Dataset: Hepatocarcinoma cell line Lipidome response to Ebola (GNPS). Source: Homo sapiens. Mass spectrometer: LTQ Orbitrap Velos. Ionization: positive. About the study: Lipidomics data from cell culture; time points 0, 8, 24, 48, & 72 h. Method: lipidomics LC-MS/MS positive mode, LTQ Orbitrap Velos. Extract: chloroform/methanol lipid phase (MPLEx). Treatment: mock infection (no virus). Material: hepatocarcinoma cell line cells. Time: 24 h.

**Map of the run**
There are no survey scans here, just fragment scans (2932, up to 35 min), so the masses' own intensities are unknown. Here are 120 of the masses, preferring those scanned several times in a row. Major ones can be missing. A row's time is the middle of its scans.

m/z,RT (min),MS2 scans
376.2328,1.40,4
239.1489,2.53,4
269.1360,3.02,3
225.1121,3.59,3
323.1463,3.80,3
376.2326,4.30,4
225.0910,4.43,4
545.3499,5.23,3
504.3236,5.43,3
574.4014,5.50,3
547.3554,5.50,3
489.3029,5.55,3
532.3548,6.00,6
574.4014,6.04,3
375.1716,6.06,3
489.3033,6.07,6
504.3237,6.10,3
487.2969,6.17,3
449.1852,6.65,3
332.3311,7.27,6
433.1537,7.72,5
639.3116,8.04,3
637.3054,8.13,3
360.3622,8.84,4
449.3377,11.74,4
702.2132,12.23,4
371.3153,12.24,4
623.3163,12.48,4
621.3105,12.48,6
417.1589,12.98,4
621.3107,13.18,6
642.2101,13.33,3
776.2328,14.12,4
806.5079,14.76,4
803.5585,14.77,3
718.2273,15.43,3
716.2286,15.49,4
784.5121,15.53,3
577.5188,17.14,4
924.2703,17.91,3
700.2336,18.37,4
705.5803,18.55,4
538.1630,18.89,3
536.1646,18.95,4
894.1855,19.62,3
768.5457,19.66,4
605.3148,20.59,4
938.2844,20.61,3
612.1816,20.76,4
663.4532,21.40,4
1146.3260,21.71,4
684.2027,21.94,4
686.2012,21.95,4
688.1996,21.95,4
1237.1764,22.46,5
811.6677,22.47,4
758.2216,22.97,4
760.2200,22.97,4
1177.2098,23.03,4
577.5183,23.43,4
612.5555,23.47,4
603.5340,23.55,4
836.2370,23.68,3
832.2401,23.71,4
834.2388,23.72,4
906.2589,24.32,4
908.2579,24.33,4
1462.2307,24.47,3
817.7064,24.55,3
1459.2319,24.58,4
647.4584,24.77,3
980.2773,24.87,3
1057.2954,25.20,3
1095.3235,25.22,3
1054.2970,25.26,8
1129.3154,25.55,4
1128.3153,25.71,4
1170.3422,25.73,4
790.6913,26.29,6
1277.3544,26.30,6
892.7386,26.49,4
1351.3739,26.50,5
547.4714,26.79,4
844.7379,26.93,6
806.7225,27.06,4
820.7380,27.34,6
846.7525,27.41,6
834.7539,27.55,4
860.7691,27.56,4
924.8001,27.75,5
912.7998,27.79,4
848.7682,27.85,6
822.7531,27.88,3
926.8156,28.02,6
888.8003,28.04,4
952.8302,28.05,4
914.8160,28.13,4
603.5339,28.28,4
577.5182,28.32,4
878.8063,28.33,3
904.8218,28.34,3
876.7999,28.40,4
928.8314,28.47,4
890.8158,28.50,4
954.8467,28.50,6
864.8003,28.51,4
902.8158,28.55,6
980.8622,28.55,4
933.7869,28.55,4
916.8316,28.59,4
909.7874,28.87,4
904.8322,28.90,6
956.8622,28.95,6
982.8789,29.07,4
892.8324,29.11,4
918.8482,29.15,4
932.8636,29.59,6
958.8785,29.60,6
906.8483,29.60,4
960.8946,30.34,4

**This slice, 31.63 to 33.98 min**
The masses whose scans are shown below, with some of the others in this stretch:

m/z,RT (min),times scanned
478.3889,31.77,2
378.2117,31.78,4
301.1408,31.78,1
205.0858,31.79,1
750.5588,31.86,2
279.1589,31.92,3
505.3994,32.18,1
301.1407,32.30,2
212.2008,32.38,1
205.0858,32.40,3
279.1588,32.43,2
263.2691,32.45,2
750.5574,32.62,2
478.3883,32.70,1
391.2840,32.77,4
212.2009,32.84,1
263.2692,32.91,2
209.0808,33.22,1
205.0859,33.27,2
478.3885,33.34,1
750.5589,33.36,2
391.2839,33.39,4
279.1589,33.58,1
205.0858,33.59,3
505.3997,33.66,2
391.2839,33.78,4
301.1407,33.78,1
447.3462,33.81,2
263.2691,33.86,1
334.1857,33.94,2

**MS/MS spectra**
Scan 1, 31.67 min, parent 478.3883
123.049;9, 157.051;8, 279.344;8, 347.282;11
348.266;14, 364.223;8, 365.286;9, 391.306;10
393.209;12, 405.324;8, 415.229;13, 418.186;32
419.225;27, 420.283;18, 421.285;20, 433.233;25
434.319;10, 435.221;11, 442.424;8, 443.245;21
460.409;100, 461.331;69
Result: Best ion formula, uncertain: C29H52NO4+. Some main peaks are unassigned, so the spectrum may be mixed.

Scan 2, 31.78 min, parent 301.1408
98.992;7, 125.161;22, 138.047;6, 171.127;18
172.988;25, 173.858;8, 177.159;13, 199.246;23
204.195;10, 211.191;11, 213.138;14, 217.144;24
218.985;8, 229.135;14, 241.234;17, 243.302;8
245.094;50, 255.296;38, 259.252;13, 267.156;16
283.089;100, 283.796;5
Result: Best ion formula, uncertain: C16H22NaO4+. This scan alone may not settle the call.

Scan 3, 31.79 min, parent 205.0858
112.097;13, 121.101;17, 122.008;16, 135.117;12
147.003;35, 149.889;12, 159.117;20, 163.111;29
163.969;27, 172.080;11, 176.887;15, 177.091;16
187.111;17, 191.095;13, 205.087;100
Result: Best ion formula, uncertain: C12H13O3+. This scan alone may not settle the call.

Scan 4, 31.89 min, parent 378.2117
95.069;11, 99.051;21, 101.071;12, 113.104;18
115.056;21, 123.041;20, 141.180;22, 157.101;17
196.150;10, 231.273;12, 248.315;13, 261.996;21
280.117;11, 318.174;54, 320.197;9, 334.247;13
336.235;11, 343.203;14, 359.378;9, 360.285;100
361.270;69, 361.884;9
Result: Fragments with one fitting formula: 157.101 C12H13+, 101.071 C4H9N2O+. No confident formula. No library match.

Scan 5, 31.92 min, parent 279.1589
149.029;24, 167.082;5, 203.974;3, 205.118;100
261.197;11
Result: Best ion formula, uncertain: C16H23O4+. Some main peaks are unassigned, so the spectrum may be mixed.

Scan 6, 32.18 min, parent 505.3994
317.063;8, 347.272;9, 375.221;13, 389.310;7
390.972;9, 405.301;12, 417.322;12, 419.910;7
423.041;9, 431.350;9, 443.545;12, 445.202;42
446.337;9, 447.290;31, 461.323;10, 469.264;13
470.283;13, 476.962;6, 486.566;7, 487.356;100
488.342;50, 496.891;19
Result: Best ion formula, uncertain: C30H53N2O4+. This scan alone may not settle the call. Some main peaks are unassigned, so the spectrum may be mixed.

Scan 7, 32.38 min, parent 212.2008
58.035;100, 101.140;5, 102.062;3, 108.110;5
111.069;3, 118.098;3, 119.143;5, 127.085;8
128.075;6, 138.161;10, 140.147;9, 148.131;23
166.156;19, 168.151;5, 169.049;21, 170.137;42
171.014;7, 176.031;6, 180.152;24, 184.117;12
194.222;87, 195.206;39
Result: Best ion formula, uncertain: C13H26NO+. This scan alone may not settle the call. Some main peaks are unassigned, so the spectrum may be mixed.

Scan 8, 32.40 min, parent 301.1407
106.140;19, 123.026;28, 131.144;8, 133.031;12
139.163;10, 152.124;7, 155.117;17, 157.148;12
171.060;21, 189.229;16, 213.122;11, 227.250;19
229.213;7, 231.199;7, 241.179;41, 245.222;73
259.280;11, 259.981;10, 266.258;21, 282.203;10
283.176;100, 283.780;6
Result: Best ion formula, uncertain: C16H22NaO4+. This scan alone may not settle the call.

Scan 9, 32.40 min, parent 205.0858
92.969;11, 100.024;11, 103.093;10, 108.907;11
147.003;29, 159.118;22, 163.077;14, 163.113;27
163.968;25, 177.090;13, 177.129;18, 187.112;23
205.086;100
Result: The ion is C12H13O3+. This scan alone may not settle the call.

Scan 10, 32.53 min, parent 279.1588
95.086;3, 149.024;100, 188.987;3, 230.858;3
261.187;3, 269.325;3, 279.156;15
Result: [M+H]+ of C16H22O4; a weak lead is Dibutyl phthalate, CCCCOC(=O)c1ccccc1C(=O)OCCCC or something close to it. Likely class: Benzene and substituted derivatives.
Annotated peaks:
- 149.024 C8H5O3+
- 279.156 precursor

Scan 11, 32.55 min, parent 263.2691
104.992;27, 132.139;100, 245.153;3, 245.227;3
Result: Best ion formula, uncertain: C14H35N2O2+.
Annotated peaks:
- 132.139 C7H18NO+

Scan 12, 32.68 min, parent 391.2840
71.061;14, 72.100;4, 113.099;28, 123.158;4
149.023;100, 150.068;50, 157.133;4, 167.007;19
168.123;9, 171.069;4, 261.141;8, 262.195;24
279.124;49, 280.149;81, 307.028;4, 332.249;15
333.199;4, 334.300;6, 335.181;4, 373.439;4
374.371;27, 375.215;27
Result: C24H39O4+; most likely C24H38O4 as [M+H]+. No structure assigned. Some main peaks are unassigned, so the spectrum may be mixed.

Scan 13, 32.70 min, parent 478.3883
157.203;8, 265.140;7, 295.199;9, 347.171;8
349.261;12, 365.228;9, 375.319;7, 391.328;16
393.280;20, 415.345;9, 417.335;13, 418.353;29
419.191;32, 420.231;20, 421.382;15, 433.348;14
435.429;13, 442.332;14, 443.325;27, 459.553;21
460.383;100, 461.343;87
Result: Best ion formula, uncertain: C29H52NO4+. Some main peaks are unassigned, so the spectrum may be mixed.

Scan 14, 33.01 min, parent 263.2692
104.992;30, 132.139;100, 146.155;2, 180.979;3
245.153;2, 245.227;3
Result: Best ion formula, uncertain: C14H35N2O2+.
Annotated peaks:
- 132.139 C7H18NO+

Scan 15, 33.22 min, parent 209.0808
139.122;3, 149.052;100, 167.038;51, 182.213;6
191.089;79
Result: Best ion formula, uncertain: C11H13O4+. This scan alone may not settle the call. Some main peaks are unassigned, so the spectrum may be mixed.

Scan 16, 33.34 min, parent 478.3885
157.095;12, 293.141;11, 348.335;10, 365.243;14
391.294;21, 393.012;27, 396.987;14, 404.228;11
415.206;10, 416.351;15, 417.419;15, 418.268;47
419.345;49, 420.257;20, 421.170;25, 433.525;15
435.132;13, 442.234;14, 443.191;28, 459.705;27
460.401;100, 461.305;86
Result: Best ion formula, uncertain: C29H52NO4+. This scan alone may not settle the call. Some main peaks are unassigned, so the spectrum may be mixed.

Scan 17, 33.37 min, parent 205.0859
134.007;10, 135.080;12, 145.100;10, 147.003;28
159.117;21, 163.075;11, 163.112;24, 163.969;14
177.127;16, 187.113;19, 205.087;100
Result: Best ion formula, uncertain: C12H13O3+. This spectrum alone may not be enough to confirm it.

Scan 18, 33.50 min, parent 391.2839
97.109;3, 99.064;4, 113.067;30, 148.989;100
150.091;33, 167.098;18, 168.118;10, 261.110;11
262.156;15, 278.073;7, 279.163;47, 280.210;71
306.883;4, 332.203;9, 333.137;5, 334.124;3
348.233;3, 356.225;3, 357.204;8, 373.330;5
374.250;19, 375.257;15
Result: Best ion formula, uncertain: C24H39O4+. Some main peaks are unassigned, so the spectrum may be mixed.

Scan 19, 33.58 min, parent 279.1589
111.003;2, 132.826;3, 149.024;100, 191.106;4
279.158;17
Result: C16H23O4+; most likely C16H22O4 as [M+H]+. No structure assigned. Likely class: Benzene and substituted derivatives.
Annotated peaks:
- 149.024 C8H5O3+
- 279.158 precursor
Candidates for C16H22O4 [M+H]+, with the chance of each:
- Diisobutyl phthalate, CC(C)COC(=O)c1ccccc1C(=O)OCC(C)C: 0.27
- Dibutyl phthalate, CCCCOC(=O)c1ccccc1C(=O)OCCCC: 0.06
- Octyl hydrogen phthalate, CCCCCCCCOC(=O)c1ccccc1C(=O)O: 0.05
- not listed: 0.62

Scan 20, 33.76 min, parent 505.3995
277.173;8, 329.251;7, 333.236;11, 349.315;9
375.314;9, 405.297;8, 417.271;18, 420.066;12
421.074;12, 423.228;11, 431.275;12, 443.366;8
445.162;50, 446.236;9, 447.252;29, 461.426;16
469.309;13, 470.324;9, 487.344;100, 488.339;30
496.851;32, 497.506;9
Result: Best ion formula, uncertain: C30H53N2O4+. This scan alone may not settle the call. Some main peaks are unassigned, so the spectrum may be mixed.

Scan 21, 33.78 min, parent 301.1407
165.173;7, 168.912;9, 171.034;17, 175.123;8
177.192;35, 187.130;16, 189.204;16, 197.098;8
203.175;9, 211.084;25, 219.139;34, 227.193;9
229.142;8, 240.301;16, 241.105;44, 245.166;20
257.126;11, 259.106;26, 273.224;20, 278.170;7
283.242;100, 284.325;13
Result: The ion is C16H22NaO4+. Another ion of the same compound would help confirm this.

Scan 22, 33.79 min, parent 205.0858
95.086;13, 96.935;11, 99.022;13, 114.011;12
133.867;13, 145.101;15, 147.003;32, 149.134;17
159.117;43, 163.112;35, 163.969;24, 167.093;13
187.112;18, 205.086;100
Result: Best ion formula, uncertain: C12H13O3+. This spectrum alone may not be enough to confirm it.

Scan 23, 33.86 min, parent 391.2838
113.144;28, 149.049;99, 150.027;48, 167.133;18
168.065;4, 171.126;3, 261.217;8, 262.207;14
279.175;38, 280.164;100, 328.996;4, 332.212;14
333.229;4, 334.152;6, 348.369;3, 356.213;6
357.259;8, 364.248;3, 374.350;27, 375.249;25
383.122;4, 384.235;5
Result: The ion is C24H39O4+. This scan alone may not settle the call. Some main peaks are unassigned, so the spectrum may be mixed.

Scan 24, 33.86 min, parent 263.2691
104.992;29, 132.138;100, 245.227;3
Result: Best ion formula, uncertain: C14H35N2O2+.
Annotated peaks:
- 132.138 C7H18NO+

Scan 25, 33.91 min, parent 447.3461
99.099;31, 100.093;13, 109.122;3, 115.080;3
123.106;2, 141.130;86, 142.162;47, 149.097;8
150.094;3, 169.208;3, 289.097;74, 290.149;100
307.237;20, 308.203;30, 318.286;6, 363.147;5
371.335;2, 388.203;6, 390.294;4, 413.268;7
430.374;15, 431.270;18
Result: The ion is C28H47O4+. This scan alone may not settle the call. Some main peaks are unassigned, so the spectrum may be mixed.

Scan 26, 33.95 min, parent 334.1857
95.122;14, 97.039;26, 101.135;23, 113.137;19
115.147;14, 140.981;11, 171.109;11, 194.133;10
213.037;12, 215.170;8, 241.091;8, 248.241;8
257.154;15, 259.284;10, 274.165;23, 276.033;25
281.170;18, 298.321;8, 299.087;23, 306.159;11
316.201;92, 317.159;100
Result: Precursor loses NH3 to 317.159, C2H4O2 to 274.165. No confident formula. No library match.

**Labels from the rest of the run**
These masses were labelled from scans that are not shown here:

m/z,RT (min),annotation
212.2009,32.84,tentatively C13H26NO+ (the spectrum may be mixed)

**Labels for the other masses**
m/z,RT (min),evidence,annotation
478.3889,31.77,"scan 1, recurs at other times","tentatively C29H52NO4+ (the spectrum may be mixed) (perhaps background, or a peak's tail)"
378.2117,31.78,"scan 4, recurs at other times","no label (perhaps background, or a peak's tail)"
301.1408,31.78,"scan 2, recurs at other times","tentatively C16H22NaO4+ (perhaps background, or a peak's tail)"
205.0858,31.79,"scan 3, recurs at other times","tentatively C12H13O3+ (perhaps background, or a peak's tail)"
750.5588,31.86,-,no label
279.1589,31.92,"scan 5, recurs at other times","tentatively C16H23O4+ (the spectrum may be mixed) (perhaps background, or a peak's tail)"
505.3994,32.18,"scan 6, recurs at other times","tentatively C30H53N2O4+ (the spectrum may be mixed) (perhaps background, or a peak's tail)"
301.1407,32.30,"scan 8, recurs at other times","tentatively C16H22NaO4+ (perhaps background, or a peak's tail)"
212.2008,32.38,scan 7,tentatively C13H26NO+ (the spectrum may be mixed)
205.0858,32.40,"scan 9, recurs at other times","probably C12H13O3+ (perhaps background, or a peak's tail)"
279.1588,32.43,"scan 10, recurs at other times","tentatively Dibutyl phthalate or an isomer, C16H22O4 [M+H]+, usually a lab contaminant (perhaps background, or a peak's tail)"
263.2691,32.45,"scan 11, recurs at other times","tentatively C14H35N2O2+ (perhaps background, or a peak's tail)"
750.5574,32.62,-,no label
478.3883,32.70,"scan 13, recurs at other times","tentatively C29H52NO4+ (the spectrum may be mixed) (perhaps background, or a peak's tail)"
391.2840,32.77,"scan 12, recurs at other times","probably C24H38O4 [M+H]+ (the spectrum may be mixed) (perhaps background, or a peak's tail)"
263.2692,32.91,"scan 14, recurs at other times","tentatively C14H35N2O2+ (perhaps background, or a peak's tail)"
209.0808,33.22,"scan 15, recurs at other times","tentatively C11H13O4+ (the spectrum may be mixed) (perhaps background, or a peak's tail)"
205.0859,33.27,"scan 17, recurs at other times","tentatively C12H13O3+ (perhaps background, or a peak's tail)"
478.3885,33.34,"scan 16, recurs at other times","tentatively C29H52NO4+ (the spectrum may be mixed) (perhaps background, or a peak's tail)"
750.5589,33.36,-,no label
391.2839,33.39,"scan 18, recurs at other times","tentatively C24H39O4+ (the spectrum may be mixed) (perhaps background, or a peak's tail)"
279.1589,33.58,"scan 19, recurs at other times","probably C16H22O4 [M+H]+ (perhaps background, or a peak's tail)"
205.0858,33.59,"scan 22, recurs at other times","tentatively C12H13O3+ (perhaps background, or a peak's tail)"
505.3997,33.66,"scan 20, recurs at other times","tentatively C30H53N2O4+ (the spectrum may be mixed) (perhaps background, or a peak's tail)"
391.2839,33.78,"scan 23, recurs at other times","probably C24H39O4+ (the spectrum may be mixed) (perhaps background, or a peak's tail)"
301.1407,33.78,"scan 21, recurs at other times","probably C16H22NaO4+ (perhaps background, or a peak's tail)"
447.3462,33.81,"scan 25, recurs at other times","probably C28H47O4+ (the spectrum may be mixed) (perhaps background, or a peak's tail)"
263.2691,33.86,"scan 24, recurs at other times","tentatively C14H35N2O2+ (perhaps background, or a peak's tail)"
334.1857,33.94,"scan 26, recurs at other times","no label (perhaps background, or a peak's tail)"